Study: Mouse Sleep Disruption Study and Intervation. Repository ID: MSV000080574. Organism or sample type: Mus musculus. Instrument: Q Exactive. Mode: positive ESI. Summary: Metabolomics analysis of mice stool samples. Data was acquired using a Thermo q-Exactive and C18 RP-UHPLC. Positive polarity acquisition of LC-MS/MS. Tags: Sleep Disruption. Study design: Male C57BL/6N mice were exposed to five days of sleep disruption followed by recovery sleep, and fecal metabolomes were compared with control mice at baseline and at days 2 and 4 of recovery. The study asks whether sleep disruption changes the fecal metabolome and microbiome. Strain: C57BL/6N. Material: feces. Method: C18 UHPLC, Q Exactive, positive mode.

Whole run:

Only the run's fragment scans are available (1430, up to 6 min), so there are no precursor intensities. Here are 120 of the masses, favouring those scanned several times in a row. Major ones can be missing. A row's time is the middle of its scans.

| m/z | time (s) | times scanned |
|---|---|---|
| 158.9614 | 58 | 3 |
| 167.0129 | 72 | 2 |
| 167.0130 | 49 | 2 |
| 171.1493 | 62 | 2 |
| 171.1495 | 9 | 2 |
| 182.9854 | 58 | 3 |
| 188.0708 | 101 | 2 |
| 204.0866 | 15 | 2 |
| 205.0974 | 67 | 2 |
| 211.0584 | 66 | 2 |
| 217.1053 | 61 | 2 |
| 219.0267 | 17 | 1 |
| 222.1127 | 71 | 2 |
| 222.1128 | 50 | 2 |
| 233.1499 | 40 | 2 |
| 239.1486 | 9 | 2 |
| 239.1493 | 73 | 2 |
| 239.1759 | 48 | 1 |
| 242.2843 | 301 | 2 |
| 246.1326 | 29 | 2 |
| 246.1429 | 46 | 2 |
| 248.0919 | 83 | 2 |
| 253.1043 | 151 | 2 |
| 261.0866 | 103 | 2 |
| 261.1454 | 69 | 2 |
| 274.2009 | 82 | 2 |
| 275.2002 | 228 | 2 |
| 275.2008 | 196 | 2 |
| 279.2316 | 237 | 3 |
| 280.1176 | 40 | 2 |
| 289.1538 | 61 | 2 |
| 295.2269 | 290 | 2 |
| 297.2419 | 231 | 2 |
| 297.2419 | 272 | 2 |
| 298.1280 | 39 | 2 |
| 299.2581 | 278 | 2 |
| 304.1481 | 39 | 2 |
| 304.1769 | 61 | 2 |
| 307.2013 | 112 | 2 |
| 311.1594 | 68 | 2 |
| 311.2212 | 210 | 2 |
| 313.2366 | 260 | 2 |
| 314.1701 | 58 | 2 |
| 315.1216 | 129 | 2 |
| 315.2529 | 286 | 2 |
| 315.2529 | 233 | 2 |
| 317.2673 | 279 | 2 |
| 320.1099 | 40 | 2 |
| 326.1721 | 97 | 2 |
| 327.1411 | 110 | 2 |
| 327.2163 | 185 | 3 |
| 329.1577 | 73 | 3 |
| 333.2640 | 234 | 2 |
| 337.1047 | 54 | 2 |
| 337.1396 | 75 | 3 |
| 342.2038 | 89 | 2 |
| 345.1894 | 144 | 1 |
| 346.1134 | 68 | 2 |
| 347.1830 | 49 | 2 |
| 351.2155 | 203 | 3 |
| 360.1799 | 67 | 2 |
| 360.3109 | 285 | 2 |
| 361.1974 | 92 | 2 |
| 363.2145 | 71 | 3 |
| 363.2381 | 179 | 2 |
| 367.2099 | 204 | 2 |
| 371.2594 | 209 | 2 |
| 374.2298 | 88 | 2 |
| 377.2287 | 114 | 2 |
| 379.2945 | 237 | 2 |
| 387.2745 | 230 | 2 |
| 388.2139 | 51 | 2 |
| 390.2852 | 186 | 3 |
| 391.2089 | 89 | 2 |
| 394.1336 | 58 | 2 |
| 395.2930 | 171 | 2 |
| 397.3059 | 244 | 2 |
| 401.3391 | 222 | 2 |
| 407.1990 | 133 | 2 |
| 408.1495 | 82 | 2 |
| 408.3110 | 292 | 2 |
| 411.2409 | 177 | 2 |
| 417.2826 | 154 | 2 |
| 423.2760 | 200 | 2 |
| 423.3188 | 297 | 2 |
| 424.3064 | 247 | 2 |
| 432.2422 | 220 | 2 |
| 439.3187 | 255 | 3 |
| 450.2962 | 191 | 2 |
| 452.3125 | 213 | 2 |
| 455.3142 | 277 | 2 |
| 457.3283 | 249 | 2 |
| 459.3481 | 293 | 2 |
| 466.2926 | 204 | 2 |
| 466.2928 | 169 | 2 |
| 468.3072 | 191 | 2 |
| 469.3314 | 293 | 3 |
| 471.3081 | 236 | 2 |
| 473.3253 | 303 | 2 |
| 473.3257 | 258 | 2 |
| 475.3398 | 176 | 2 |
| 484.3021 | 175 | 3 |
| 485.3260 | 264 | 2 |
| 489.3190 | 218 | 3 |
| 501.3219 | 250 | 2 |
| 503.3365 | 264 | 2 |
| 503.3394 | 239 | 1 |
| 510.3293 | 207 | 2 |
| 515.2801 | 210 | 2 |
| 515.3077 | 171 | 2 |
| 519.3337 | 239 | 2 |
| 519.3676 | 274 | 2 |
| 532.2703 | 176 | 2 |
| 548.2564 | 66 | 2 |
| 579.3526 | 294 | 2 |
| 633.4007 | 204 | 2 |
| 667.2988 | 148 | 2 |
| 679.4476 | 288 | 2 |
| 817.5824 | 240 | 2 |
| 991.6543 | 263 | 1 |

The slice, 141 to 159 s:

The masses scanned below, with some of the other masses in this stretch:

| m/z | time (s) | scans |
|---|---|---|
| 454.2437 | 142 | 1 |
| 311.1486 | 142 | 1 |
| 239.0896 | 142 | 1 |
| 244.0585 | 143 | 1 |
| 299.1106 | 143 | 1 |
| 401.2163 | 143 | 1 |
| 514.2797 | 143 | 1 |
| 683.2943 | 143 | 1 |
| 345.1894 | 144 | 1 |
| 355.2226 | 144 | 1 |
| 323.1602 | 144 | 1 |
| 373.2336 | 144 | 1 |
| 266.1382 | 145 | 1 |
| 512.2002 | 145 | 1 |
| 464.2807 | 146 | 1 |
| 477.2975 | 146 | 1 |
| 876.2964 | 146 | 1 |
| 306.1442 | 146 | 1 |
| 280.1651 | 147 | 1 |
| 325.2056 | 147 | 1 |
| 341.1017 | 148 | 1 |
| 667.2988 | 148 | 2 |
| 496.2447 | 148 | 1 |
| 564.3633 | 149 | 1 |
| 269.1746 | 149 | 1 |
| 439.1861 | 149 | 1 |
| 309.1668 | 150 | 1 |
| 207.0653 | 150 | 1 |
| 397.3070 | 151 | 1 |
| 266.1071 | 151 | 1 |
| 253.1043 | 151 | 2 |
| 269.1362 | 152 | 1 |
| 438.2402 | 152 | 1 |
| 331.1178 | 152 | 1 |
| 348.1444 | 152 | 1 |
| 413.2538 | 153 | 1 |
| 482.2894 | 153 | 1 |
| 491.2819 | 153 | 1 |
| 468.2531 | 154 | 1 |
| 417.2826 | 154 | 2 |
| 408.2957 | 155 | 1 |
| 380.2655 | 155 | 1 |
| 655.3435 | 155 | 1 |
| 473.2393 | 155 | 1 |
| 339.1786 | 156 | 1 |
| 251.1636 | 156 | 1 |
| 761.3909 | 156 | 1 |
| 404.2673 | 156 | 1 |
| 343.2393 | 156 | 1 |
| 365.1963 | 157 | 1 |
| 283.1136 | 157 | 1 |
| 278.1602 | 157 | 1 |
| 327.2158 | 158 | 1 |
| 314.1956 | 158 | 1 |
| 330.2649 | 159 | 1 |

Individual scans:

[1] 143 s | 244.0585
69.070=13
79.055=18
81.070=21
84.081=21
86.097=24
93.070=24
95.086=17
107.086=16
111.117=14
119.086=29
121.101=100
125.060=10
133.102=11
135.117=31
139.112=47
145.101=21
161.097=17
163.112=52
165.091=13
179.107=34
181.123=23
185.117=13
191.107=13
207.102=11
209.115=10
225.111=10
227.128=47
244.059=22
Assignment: Ion formula probably C11H11NNaO4+. This ion alone may not settle the call. Some main peaks are unassigned, so the spectrum may be mixed.

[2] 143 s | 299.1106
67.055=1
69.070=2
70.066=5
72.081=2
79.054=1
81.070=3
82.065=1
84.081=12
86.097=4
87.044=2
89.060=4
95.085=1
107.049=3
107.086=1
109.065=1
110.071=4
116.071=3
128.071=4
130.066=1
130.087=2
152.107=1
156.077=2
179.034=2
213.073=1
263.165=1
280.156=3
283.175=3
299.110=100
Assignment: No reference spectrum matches. No formula scored well. Fragments with one fitting formula: 130.087 C6H12NO2+, 130.066 C9H8N+, 116.071 C5H10NO2+, 109.065 C7H9O+, 107.086 C8H11+, 95.085 C7H11+, 89.060 C4H9O2+, 87.044 C4H7O2+, 86.097 C5H12N+, 84.081 C5H10N+, 82.065 C5H8N+, 81.070 C6H9+, 79.054 C6H7+, 72.081 C4H10N+, 70.066 C4H8N+, 69.070 C5H9+, 67.055 C5H7+. Often a marker: 89.060 (polyethylene glycol unit), 86.097 (leucine or isoleucine immonium), 84.081 (lysine or pipecolate immonium); isomers are possible.

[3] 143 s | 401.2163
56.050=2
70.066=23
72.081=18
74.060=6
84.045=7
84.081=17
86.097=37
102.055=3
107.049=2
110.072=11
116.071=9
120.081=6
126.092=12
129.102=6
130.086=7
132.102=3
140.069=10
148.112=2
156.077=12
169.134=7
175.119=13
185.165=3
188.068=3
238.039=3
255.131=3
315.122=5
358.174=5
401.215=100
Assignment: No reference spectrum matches. No formula scored well. Fragments with one fitting formula: 169.134 C9H17N2O+, 148.112 C10H14N+, 132.102 C6H14NO2+, 126.092 C7H12NO+, 120.081 C8H10N+, 116.071 C5H10NO2+, 102.055 C4H8NO2+, 86.097 C5H12N+, 84.081 C5H10N+, 84.045 C4H6NO+, 74.060 C3H8NO+, 72.081 C4H10N+, 70.066 C4H8N+, 56.050 C3H6N+. Often a marker: 120.081 (phenylalanine immonium), 86.097 (leucine or isoleucine immonium), 84.081 (lysine or pipecolate immonium); isomers are possible.

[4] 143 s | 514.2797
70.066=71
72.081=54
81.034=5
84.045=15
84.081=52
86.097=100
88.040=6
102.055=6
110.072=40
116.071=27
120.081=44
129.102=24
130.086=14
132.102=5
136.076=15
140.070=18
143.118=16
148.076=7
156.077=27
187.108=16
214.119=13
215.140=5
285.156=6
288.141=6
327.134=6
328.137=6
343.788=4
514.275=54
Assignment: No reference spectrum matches. No formula scored well. Fragments with one fitting formula: 143.118 C7H15N2O+, 136.076 C8H10NO+, 132.102 C6H14NO2+, 130.086 C6H12NO2+, 129.102 C6H13N2O+, 120.081 C8H10N+, 116.071 C5H10NO2+, 102.055 C4H8NO2+, 88.040 C3H6NO2+, 86.097 C5H12N+, 84.081 C5H10N+, 84.045 C4H6NO+, 81.034 C5H5O+, 72.081 C4H10N+, 70.066 C4H8N+. Often a marker: 120.081 (phenylalanine immonium), 86.097 (leucine or isoleucine immonium), 84.081 (lysine or pipecolate immonium); isomers are possible.

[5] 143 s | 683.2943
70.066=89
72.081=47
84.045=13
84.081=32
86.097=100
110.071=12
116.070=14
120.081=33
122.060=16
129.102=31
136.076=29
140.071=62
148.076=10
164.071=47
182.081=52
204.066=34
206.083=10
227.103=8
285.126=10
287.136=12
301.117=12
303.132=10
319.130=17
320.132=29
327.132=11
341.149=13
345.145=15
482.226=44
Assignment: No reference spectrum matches. No formula scored well. Fragments with one fitting formula: 140.071 C7H10NO2+, 120.081 C8H10N+, 116.070 C5H10NO2+, 86.097 C5H12N+, 84.081 C5H10N+, 84.045 C4H6NO+, 72.081 C4H10N+, 70.066 C4H8N+. Often a marker: 120.081 (phenylalanine immonium), 86.097 (leucine or isoleucine immonium), 84.081 (lysine or pipecolate immonium); isomers are possible.

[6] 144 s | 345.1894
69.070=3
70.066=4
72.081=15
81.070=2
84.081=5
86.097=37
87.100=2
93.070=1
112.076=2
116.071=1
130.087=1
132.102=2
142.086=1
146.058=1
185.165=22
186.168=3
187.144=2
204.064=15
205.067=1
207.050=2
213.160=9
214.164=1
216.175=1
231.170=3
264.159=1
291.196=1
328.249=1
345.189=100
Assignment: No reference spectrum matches. No formula scored well. Fragments with one fitting formula: 86.097 C5H12N+, 84.081 C5H10N+, 72.081 C4H10N+, 70.066 C4H8N+, 69.070 C5H9+. Often a marker: 86.097 (leucine or isoleucine immonium); isomers are possible.

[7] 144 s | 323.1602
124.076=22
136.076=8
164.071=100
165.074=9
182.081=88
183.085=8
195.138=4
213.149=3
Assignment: Ion formula probably C16H23N2O5+. (p = 0.51).
Annotated peaks:
  124.076 = C7H10NO+ loss of C9H13NO4
  136.076 = C8H10NO+ loss of C8H13NO4
  164.071 = C9H10NO2+ loss of C7H13NO3
  182.081 = C9H12NO3+ loss of C7H11NO2

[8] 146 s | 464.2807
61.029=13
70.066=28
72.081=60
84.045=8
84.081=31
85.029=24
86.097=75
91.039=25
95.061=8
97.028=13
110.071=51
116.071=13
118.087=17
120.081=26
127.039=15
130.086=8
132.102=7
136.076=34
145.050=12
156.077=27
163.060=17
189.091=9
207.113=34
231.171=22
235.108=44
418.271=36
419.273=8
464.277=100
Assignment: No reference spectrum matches. No formula scored well. Fragments with one fitting formula: 130.086 C6H12NO2+, 120.081 C8H10N+, 118.087 C5H12NO2+, 116.071 C5H10NO2+, 95.061 C5H7N2+, 91.039 C3H7O3+, 86.097 C5H12N+, 85.029 C4H5O2+, 84.081 C5H10N+, 84.045 C4H6NO+, 72.081 C4H10N+, 70.066 C4H8N+, 61.029 C2H5O2+. Often a marker: 120.081 (phenylalanine immonium), 86.097 (leucine or isoleucine immonium), 84.081 (lysine or pipecolate immonium); isomers are possible.

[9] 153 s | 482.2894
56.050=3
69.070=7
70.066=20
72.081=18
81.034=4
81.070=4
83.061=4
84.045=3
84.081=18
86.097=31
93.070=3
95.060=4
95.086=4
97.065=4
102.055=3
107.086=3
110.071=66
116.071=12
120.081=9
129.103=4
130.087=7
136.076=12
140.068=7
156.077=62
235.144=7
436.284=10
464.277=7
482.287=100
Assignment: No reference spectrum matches. No formula scored well. Neutral losses: H2O to 464.277, CH2O2 to 436.284. Fragments with one fitting formula: 130.087 C6H12NO2+, 129.103 C6H13N2O+, 120.081 C8H10N+, 116.071 C5H10NO2+, 97.065 C6H9O+, 95.086 C7H11+, 95.060 C5H7N2+, 86.097 C5H12N+, 84.081 C5H10N+, 83.061 C4H7N2+, 81.070 C6H9+, 81.034 C5H5O+, 72.081 C4H10N+, 70.066 C4H8N+, 69.070 C5H9+. Often a marker: 86.097 (leucine or isoleucine immonium), 84.081 (lysine or pipecolate immonium), 70.066 (proline immonium); isomers are possible.

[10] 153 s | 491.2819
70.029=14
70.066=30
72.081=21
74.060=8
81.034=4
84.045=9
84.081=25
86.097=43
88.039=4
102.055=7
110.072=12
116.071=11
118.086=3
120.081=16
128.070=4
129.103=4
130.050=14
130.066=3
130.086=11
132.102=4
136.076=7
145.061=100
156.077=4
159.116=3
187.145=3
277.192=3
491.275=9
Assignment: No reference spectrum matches. No formula scored well. Fragments with one fitting formula: 145.061 C5H9N2O3+, 136.076 C8H10NO+, 130.050 C5H8NO3+, 120.081 C8H10N+, 116.071 C5H10NO2+, 102.055 C4H8NO2+, 86.097 C5H12N+, 84.081 C5H10N+, 84.045 C4H6NO+, 74.060 C3H8NO+, 72.081 C4H10N+, 70.066 C4H8N+, 70.029 C3H4NO+. Often a marker: 120.081 (phenylalanine immonium), 86.097 (leucine or isoleucine immonium), 84.081 (lysine or pipecolate immonium); isomers are possible.

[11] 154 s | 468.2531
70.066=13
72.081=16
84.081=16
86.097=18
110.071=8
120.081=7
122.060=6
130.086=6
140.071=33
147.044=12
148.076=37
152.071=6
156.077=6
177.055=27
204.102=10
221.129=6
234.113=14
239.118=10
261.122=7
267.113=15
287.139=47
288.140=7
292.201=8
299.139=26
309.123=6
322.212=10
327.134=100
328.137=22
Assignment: Tentatively COc1cc(C=CC(=O)NCCCCN(CCCN)C(=O)C=Cc2ccc(O)cc2)ccc1O or a related isomer (C26H33N3O5, [M+H]+). (p = 0.51).
Annotated peaks:
  70.066 = C4H8N+
  72.081 = C4H10N+
  84.081 = C5H10N+
  86.097 = C5H12N+
  110.071 = C5H8N3+
  120.081 = C8H10N+
  122.060 = C7H8NO+
  130.086 = C6H12NO2+
  140.071 = C7H10NO2+
  147.044 = C9H7O2+
  148.076 = C9H10NO+
  152.071 = C8H10NO2+
  156.077 = C6H10N3O2+
  177.055 = C10H9O3+
  204.102 = C12H14NO2+
  221.129 = C12H17N2O2+
  234.113 = C13H16NO3+
  239.118 = C15H15N2O+
  267.113 = C16H15N2O2+
  287.139 = C16H19N2O3+ loss of C10H15NO2
  292.201 = C16H26N3O2+ loss of C10H8O3
  299.139 = C17H19N2O3+ loss of C9H15NO2
  309.123 = C18H17N2O3+ loss of C8H17NO2
  322.212 = C17H28N3O3+ loss of C9H6O2
  327.134 = C18H19N2O4+ loss of C8H15NO

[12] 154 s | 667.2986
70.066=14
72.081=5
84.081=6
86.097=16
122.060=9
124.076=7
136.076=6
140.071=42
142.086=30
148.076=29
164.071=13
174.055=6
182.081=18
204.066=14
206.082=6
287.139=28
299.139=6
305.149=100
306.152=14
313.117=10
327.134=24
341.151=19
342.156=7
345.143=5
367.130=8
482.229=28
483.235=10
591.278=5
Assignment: Ion C34H43N4O10+, likely [M+H]+ of C34H42N4O10; structure open. (p = 0.78).
Annotated peaks:
  70.066 = C4H8N+
  72.081 = C4H10N+
  84.081 = C5H10N+
  86.097 = C5H12N+
  122.060 = C7H8NO+
  124.076 = C7H10NO+
  136.076 = C8H10NO+
  140.071 = C7H10NO2+
  142.086 = C7H12NO2+
  148.076 = C9H10NO+
  164.071 = C9H10NO2+
  174.055 = C10H8NO2+
  182.081 = C9H12NO3+
  204.066 = C11H10NO3+
  206.082 = C11H12NO3+
  287.139 = C16H19N2O3+
  299.139 = C17H19N2O3+
  305.149 = C16H21N2O4+
  313.117 = C17H17N2O4+
  327.134 = C18H19N2O4+
  341.151 = C19H21N2O4+
  345.143 = C18H21N2O5+
  367.130 = C20H19N2O5+
  482.229 = C26H32N3O6+ loss of C8H11NO4

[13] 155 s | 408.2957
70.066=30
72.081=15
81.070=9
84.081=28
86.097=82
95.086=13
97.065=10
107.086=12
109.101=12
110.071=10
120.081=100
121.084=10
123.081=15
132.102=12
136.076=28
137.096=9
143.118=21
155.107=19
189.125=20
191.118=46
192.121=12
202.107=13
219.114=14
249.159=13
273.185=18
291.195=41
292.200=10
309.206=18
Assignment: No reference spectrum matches. No formula scored well. Fragments with one fitting formula: 132.102 C6H14NO2+, 120.081 C8H10N+, 109.101 C8H13+, 107.086 C8H11+, 95.086 C7H11+, 86.097 C5H12N+, 84.081 C5H10N+, 81.070 C6H9+, 72.081 C4H10N+, 70.066 C4H8N+. Often a marker: 120.081 (phenylalanine immonium), 86.097 (leucine or isoleucine immonium), 84.081 (lysine or pipecolate immonium); isomers are possible.

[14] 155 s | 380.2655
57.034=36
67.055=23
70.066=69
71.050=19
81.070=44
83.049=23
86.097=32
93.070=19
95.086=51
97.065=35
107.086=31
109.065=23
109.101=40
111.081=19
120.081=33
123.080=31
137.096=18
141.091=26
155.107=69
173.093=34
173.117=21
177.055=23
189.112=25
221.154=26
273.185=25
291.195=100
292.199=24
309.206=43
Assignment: Ion formula probably C18H38NO7+. (p = 0.78).
Annotated peaks:
  57.034 = C3H5O+
  67.055 = C5H7+
  71.050 = C4H7O+
  81.070 = C6H9+
  83.049 = C5H7O+
  93.070 = C7H9+
  95.086 = C7H11+
  97.065 = C6H9O+
  107.086 = C8H11+
  109.065 = C7H9O+
  109.101 = C8H13+
  111.081 = C7H11O+
  123.080 = C8H11O+
  137.096 = C9H13O+
  141.091 = C8H13O2+
  155.107 = C9H15O2+
  173.117 = C9H17O3+
  177.055 = C10H9O3+
  189.112 = C9H17O4+ loss of C9H21NO3
  291.195 = C18H27O3+
  309.206 = C18H29O4+

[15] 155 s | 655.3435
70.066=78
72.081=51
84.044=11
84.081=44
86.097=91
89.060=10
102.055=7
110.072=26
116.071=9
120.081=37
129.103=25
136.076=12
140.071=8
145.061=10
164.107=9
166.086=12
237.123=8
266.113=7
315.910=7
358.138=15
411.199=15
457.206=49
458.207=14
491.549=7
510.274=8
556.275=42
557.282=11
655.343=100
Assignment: Ion formula probably C31H48N6NaO8+. (p = 0.68).
Annotated peaks:
  70.066 = C4H8N+
  72.081 = C4H10N+
  84.044 = C4H6NO+
  84.081 = C5H10N+
  86.097 = C5H12N+
  102.055 = C4H8NO2+
  110.072 = C5H8N3+
  116.071 = C5H10NO2+
  120.081 = C8H10N+
  129.103 = C6H13N2O+
  136.076 = C8H10NO+
  140.071 = C7H10NO2+
  145.061 = C5H9N2O3+
  164.107 = C10H14NO+
  166.086 = C9H12NO2+
  237.123 = C12H17N2O3+
  557.282 = C28H42N2NaO8+ loss of C3H6N4
  655.343 = C31H48N6NaO8+ precursor

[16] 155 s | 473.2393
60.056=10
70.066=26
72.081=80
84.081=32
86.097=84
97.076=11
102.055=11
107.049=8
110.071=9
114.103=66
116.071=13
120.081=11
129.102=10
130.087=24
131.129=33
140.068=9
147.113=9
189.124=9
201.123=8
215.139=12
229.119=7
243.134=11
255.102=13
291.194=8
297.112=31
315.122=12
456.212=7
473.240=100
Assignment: Ion C24H33N4O6+, likely [M+H]+ of C24H32N4O6; structure open. A better scan would help confirm this. (p = 0.85).
Annotated peaks:
  70.066 = C4H8N+
  72.081 = C4H10N+
  84.081 = C5H10N+
  86.097 = C5H12N+
  97.076 = C5H9N2+
  102.055 = C4H8NO2+
  107.049 = C7H7O+
  110.071 = C5H8N3+
  114.103 = C5H12N3+
  116.071 = C5H10NO2+
  120.081 = C8H10N+
  129.102 = C6H13N2O+
  130.087 = C6H12NO2+
  131.129 = C5H15N4+
  140.068 = C5H8N4O+•
  147.113 = C6H15N2O2+
  189.124 = C8H17N2O3+
  201.123 = C9H17N2O3+
  215.139 = C10H19N2O3+
  229.119 = C10H17N2O4+
  243.134 = C11H19N2O4+
  255.102 = C16H15O3+
  297.112 = C18H17O4+ loss of C6H16N4O2
  456.212 = C24H30N3O6+ loss of NH3
  473.240 = C24H33N4O6+ precursor

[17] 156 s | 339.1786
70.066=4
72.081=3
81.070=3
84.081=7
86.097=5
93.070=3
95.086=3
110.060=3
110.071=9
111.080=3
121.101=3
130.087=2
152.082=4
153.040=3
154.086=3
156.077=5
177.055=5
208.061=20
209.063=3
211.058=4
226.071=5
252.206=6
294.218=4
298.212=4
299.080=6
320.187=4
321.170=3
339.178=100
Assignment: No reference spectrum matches. No formula scored well. Fragments with one fitting formula: 152.082 C7H10N3O+, 130.087 C6H12NO2+, 95.086 C7H11+, 93.070 C7H9+, 86.097 C5H12N+, 84.081 C5H10N+, 81.070 C6H9+, 72.081 C4H10N+, 70.066 C4H8N+. Often a marker: 86.097 (leucine or isoleucine immonium), 84.081 (lysine or pipecolate immonium), 70.066 (proline immonium); isomers are possible.

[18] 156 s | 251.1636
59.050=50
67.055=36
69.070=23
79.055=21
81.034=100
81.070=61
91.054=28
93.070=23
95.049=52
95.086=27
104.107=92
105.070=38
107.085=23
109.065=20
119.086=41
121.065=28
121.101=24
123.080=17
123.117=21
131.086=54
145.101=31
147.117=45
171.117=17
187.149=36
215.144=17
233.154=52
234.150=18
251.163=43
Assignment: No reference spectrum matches. No formula scored well. Neutral losses: H2O to 233.154, CH2O2 + H2O to 187.149. Fragments with one fitting formula: 147.117 C11H15+, 145.101 C11H13+, 131.086 C10H11+, 123.117 C9H15+, 119.086 C9H11+, 109.065 C7H9O+, 107.085 C8H11+, 105.070 C8H9+, 104.107 C5H14NO+, 95.086 C7H11+, 93.070 C7H9+, 91.054 C7H7+, 81.070 C6H9+, 81.034 C5H5O+, 79.055 C6H7+, 69.070 C5H9+, 67.055 C5H7+, 59.050 C3H7O+. Often a marker: 104.107 (choline), 91.054 (benzyl or tropylium); isomers are possible.

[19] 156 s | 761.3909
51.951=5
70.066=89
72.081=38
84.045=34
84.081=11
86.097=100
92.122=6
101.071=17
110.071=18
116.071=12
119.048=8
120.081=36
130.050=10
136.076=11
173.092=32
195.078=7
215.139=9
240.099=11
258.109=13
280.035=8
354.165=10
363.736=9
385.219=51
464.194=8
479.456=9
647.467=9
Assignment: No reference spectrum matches. No formula scored well. Fragments with one fitting formula: 136.076 C8H10NO+, 130.050 C5H8NO3+, 120.081 C8H10N+, 116.071 C5H10NO2+, 101.071 C4H9N2O+, 86.097 C5H12N+, 84.081 C5H10N+, 84.045 C4H6NO+, 72.081 C4H10N+, 70.066 C4H8N+. Often a marker: 120.081 (phenylalanine immonium), 86.097 (leucine or isoleucine immonium), 84.045 (glutamate or glutamine fragment); isomers are possible.

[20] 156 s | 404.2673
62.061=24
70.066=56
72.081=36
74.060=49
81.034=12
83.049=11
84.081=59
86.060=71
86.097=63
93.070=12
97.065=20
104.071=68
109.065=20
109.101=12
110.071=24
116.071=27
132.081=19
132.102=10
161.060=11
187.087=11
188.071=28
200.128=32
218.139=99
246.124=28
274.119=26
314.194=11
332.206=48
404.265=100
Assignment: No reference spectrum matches. No formula scored well. Fragments with one fitting formula: 132.081 C9H10N+, 116.071 C5H10NO2+, 110.071 C5H8N3+, 109.101 C8H13+, 104.071 C4H10NO2+, 93.070 C7H9+, 86.097 C5H12N+, 86.060 C4H8NO+, 84.081 C5H10N+, 83.049 C5H7O+, 81.034 C5H5O+, 74.060 C3H8NO+, 72.081 C4H10N+, 70.066 C4H8N+, 62.061 C2H8NO+. Often a marker: 110.071 (histidine immonium), 86.097 (leucine or isoleucine immonium), 84.081 (lysine or pipecolate immonium); isomers are possible.

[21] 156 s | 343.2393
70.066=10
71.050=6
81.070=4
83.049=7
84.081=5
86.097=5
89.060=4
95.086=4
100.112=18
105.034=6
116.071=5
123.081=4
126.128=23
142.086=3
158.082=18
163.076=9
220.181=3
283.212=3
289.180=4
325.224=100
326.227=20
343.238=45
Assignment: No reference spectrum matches. No formula scored well. Fragments with one fitting formula: 126.128 C8H16N+, 116.071 C5H10NO2+, 100.112 C6H14N+, 86.097 C5H12N+, 83.049 C5H7O+, 71.050 C4H7O+, 70.066 C4H8N+.

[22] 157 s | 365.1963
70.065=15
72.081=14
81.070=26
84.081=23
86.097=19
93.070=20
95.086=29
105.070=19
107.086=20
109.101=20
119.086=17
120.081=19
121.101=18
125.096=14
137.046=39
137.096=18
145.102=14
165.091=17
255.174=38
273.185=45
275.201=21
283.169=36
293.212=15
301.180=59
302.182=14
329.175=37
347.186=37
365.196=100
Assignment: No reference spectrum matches. Formula candidates: C21H25N4O2+ 0.25. Neutral losses: H2O to 347.186, 2 H2O to 329.175, CH2O2 + H2O to 301.180. Fragments with one fitting formula: 145.102 C11H13+, 137.096 C9H13O+, 125.096 C8H13O+, 120.081 C8H10N+, 119.086 C9H11+, 109.101 C8H13+, 107.086 C8H11+, 105.070 C8H9+, 95.086 C7H11+, 93.070 C7H9+, 86.097 C5H12N+, 84.081 C5H10N+, 81.070 C6H9+, 72.081 C4H10N+, 70.065 C4H8N+. Often a marker: 120.081 (phenylalanine immonium), 86.097 (leucine or isoleucine immonium), 84.081 (lysine or pipecolate immonium); isomers are possible.

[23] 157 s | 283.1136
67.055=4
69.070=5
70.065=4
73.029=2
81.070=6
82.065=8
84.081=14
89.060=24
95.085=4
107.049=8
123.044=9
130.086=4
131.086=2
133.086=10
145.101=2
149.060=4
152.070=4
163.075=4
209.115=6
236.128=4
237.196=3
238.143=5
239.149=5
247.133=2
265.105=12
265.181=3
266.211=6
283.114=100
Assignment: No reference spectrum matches. No formula scored well. Fragments with one fitting formula: 145.101 C11H13+, 131.086 C10H11+, 95.085 C7H11+, 89.060 C4H9O2+, 82.065 C5H8N+, 81.070 C6H9+, 73.029 C3H5O2+, 70.065 C4H8N+, 69.070 C5H9+, 67.055 C5H7+. Often a marker: 89.060 (polyethylene glycol unit), 70.065 (proline immonium); isomers are possible.

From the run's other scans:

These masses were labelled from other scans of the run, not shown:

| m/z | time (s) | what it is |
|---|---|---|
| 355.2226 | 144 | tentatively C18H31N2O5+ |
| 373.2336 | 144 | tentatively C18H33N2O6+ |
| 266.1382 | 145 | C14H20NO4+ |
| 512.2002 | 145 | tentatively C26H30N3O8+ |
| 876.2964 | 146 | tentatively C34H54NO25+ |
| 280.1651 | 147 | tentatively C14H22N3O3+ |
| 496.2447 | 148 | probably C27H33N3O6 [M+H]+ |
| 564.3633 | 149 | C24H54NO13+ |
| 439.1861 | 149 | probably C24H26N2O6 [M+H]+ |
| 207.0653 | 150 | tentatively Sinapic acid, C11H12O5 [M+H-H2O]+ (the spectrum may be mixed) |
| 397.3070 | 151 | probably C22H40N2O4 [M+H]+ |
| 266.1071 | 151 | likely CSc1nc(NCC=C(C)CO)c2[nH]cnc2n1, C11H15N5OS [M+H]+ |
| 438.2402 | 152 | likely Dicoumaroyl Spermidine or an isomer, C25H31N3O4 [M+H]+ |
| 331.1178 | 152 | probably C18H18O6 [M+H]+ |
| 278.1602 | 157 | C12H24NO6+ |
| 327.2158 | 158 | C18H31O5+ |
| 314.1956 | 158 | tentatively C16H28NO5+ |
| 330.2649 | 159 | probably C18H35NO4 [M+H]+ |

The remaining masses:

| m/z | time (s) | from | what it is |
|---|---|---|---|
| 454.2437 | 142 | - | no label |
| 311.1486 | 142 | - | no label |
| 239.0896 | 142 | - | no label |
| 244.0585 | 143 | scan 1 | tentatively C11H11NNaO4+ (the spectrum may be mixed) |
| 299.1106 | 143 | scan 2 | no label |
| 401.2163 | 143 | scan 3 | no label |
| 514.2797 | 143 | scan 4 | no label |
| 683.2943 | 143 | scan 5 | no label |
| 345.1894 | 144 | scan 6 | no label |
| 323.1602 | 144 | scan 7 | tentatively C16H23N2O5+ |
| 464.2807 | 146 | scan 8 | no label |
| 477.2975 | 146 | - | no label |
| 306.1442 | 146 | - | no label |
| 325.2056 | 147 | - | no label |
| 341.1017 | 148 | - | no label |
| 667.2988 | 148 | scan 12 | probably C34H42N4O10 [M+H]+ |
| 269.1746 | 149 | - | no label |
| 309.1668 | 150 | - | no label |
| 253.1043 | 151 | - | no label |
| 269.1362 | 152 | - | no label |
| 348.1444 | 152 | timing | probably [M+NH4]+ of the molecule that gives 331.1178 (C18H18O6) |
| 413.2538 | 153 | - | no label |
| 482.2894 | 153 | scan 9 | no label |
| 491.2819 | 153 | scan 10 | no label |
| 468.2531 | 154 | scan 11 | tentatively COc1cc(C=CC(=O)NCCCCN(CCCN)C(=O)C=Cc2ccc(O)cc2)ccc1O or an isomer, C26H33N3O5 [M+H]+ |
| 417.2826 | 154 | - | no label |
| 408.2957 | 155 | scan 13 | no label |
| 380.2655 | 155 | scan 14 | tentatively C18H38NO7+ |
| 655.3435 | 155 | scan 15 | tentatively C31H48N6NaO8+ |
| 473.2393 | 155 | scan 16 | probably C24H32N4O6 [M+H]+ |
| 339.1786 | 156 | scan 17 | no label |
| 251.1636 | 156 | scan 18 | no label |
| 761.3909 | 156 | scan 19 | no label |
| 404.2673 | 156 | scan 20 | no label |
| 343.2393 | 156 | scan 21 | no label |
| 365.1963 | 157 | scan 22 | no label |
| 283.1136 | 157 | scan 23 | no label |

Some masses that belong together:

- At 152 s, 2 masses probably come from one molecule, C18H18O6: 331.1178 [M+H]+ and 348.1444 [M+NH4]+.